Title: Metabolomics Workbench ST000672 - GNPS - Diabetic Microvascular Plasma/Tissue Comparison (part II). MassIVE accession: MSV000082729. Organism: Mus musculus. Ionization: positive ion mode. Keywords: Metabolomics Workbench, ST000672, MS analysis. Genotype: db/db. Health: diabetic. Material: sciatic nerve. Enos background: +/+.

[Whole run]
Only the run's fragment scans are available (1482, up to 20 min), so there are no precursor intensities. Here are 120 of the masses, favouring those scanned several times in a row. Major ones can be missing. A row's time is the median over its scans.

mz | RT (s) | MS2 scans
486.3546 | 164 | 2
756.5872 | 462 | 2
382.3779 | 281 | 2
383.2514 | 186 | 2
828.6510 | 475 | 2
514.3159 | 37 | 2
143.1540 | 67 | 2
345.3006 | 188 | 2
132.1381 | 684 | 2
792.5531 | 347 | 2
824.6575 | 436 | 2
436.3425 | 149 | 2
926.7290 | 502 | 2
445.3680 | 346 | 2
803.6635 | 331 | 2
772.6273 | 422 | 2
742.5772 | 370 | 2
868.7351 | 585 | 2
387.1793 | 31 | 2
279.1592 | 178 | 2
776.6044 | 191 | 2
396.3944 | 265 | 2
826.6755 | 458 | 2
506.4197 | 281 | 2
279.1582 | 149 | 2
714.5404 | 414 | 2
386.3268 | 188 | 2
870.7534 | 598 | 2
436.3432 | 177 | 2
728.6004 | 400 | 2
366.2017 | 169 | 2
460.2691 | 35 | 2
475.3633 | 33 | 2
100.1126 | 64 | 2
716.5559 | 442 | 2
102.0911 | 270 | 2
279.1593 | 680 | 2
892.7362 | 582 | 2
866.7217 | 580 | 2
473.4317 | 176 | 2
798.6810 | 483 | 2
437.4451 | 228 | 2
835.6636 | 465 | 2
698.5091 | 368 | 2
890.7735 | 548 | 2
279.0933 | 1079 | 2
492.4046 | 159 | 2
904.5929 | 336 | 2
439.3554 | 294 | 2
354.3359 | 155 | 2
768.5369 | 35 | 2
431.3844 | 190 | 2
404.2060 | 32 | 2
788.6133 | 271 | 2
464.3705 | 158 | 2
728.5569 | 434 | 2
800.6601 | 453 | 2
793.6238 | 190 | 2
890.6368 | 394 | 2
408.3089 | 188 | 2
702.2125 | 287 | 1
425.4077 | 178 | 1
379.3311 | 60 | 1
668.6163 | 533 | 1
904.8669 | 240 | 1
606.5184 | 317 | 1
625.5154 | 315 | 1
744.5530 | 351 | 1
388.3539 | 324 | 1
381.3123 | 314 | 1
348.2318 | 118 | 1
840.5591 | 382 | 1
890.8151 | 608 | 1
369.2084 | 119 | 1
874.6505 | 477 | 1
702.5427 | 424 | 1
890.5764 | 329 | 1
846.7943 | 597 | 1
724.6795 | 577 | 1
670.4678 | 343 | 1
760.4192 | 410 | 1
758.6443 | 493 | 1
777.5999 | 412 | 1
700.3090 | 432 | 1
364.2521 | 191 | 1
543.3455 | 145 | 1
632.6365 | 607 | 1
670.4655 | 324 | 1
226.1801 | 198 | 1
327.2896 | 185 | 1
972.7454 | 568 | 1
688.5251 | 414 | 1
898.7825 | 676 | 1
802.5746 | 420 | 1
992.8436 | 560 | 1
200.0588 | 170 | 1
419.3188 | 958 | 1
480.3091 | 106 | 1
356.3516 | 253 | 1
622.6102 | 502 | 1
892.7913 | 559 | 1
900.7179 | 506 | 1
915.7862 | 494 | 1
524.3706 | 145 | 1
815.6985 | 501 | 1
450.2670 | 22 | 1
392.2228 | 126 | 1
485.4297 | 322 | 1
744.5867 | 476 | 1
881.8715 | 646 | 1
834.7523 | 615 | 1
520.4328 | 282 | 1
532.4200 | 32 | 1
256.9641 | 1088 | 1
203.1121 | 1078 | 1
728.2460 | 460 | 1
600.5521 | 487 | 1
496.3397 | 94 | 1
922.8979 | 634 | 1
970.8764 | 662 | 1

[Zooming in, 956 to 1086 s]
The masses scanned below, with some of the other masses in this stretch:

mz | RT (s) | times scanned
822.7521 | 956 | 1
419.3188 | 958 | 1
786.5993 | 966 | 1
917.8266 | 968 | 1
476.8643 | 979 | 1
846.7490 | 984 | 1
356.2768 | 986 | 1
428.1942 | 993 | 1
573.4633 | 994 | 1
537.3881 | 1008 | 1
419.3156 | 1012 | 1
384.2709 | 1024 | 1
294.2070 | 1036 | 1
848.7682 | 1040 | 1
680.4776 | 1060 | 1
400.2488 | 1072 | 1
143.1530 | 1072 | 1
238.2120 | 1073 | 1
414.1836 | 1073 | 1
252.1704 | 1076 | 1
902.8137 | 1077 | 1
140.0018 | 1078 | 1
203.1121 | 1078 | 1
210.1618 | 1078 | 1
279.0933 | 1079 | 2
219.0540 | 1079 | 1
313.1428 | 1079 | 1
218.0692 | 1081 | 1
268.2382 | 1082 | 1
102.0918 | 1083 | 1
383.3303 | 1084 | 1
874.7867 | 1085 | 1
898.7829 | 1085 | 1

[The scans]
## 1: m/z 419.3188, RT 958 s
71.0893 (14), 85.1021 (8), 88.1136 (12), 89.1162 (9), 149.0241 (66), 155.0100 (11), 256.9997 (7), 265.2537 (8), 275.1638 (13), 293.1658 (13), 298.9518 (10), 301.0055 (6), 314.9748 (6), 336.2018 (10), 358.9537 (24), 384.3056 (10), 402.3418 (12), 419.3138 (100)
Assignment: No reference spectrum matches. Formula: undetermined. Low-mass fragments fit 85.1021 C6H13+.

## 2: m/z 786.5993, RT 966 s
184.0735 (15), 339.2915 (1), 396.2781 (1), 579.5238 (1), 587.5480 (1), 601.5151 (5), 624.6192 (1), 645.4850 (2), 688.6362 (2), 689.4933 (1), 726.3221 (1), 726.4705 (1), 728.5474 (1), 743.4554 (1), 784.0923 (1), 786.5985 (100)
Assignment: Lipid: PC 36:2 (C44H84NO8P, [M+H]+).
Fragment ions: 786.5985 C44H85NO8P+ precursor | 645.4850 C36H70O7P+ (loss of C8H15NO) | 339.2915 C21H39O3+ | 184.0735 C5H15NO4P+

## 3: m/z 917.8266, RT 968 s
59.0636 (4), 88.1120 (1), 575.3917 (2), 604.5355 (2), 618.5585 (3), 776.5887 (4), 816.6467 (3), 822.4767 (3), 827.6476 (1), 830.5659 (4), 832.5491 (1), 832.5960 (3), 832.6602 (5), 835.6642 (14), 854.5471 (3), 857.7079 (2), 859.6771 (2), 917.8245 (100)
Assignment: Tentative composition C57H109N2O6+. This ion alone may not settle the call.

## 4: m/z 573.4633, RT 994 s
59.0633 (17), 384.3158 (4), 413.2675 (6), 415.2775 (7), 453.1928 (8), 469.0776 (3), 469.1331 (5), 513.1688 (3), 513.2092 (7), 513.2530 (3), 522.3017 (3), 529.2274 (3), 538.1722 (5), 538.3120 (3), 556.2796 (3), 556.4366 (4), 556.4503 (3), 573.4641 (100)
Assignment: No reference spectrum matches. Formula: undetermined. Neutral losses: NH3 to 556.4366.

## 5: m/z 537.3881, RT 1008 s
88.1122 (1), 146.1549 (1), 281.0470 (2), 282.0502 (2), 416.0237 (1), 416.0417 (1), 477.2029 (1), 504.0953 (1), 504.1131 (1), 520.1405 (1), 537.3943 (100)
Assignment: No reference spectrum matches. Formula: undetermined. Low-mass fragments fit 146.1549 C8H20NO+, 88.1122 C5H14N+.

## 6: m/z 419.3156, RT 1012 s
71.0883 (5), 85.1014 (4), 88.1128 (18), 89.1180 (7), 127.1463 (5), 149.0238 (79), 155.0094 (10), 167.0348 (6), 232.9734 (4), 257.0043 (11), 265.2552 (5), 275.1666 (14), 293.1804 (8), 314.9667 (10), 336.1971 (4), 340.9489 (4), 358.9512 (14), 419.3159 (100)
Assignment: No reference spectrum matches. Formula: undetermined. Low-mass fragments fit 88.1128 C5H14N+, 85.1014 C6H13+.

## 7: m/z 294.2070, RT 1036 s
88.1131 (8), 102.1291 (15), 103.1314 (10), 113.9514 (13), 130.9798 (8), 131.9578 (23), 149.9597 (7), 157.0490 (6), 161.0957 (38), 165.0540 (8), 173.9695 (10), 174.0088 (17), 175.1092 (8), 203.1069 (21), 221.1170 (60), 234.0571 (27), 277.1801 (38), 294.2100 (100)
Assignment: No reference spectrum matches. Ranked ion formulas (unconfirmed): C17H28NO3+, score 0.55. If C17H28NO3+: peaks explained: 277.1801 C17H25O3+, 221.1170 C13H17O3+, 165.0540 C9H9O3+, 161.0957 C11H13O+, 88.1131 C5H14N+.

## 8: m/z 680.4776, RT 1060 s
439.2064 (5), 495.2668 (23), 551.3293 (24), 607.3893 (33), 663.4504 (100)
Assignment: [M+NH4]+ of C42H63O4P; probably Tris(2,4-di-tert-butylphenyl)phosphate, CC(C)(C)c1ccc(OP(=O)(Oc2ccc(C(C)(C)C)cc2C(C)(C)C)Oc2ccc(C(C)(C)C)cc2C(C)(C)C)c(C(C)(C)C)c1 or a near isomer. Likely class: Organic phosphoric acids and derivatives.
Structure candidates for C42H63O4P [M+NH4]+, most likely first: 0.36 Tris(2,4-di-tert-butylphenyl)phosphate, CC(C)(C)c1ccc(OP(=O)(Oc2ccc(C(C)(C)C)cc2C(C)(C)C)Oc2ccc(C(C)(C)C)cc2C(C)(C)C)c(C(C)(C)C)c1 | 0.04 tris(3,5-ditert-butylphenyl) phosphate, CC(C)(C)c1cc(OP(=O)(Oc2cc(C(C)(C)C)cc(C(C)(C)C)c2)Oc2cc(C(C)(C)C)cc(C(C)(C)C)c2)cc(C(C)(C)C)c1 | 0.60 other
Fragment ions: 663.4504 C42H64O4P+ (loss of NH3) | 607.3893 C38H56O4P+ (loss of C4H11N) | 551.3293 C34H48O4P+ (loss of C8H19N) | 495.2668 C30H40O4P+ (loss of C12H27N) | 439.2064 C26H32O4P+

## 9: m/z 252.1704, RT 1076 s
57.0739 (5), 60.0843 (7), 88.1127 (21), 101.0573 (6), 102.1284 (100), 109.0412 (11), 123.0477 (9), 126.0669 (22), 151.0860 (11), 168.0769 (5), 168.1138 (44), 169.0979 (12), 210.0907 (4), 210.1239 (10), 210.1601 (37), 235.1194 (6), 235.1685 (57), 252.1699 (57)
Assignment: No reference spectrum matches. Ranked ion formulas (unconfirmed): C13H22N3O2+, score 0.43. Neutral losses: C2H2O to 210.1601. Low-mass fragments fit 102.1284 C6H16N+, 88.1127 C5H14N+.

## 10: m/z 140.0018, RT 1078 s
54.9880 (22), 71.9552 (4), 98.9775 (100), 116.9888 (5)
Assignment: Likely inorganic or metal-containing ion.

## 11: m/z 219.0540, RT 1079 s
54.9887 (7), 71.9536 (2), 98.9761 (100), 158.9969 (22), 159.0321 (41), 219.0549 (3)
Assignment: Likely metal adduct ion.

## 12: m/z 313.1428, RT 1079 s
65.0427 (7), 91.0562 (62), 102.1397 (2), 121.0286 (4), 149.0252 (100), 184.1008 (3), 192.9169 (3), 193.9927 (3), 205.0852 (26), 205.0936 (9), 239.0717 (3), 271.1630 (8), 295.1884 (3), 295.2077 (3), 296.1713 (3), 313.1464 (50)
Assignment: The ion is C19H21O4+. This scan alone may not settle the call. Some main peaks are unassigned, so the spectrum may be mixed.

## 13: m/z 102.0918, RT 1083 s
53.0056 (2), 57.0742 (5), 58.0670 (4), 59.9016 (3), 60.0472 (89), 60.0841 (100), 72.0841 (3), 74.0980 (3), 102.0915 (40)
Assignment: Tentative composition C5H12NO+.

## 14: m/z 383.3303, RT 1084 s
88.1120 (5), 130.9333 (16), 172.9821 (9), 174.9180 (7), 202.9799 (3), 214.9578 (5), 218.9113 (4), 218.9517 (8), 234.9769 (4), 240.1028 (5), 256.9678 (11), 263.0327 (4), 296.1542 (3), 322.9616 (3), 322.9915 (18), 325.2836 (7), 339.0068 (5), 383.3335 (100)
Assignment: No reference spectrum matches. Formula: undetermined. Low-mass fragments fit 88.1120 C5H14N+.

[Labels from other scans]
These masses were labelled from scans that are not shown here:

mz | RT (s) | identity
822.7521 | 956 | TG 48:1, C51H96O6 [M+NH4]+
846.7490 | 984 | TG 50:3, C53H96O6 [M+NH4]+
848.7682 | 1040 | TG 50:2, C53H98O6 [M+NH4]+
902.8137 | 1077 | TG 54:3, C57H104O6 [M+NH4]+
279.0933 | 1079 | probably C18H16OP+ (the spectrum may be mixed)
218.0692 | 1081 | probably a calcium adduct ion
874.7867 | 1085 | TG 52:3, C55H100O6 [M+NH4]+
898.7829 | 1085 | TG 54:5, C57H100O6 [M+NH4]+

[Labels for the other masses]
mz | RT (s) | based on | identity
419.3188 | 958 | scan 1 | unknown
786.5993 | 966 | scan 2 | PC 36:2, C44H84NO8P [M+H]+
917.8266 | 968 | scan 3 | tentatively C57H109N2O6+
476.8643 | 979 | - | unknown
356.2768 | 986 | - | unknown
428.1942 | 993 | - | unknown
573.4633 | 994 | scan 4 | unknown
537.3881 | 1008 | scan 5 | unknown
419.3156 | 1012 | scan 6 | unknown
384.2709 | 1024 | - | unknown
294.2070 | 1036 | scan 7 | unknown
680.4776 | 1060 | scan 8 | likely Tris(2,4-di-tert-butylphenyl)phosphate or an isomer, C42H63O4P [M+NH4]+, usually a lab contaminant
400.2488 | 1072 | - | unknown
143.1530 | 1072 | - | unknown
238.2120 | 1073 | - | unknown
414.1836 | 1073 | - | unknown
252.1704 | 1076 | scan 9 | unknown
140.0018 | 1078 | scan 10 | probably an inorganic or metal-containing ion
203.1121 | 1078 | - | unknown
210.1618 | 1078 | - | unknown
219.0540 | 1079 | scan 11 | probably a metal adduct ion
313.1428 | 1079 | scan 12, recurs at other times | probably C19H21O4+ (the spectrum may be mixed) (perhaps background, or a peak's tail)
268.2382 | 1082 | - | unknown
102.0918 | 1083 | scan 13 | tentatively C5H12NO+
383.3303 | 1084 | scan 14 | unknown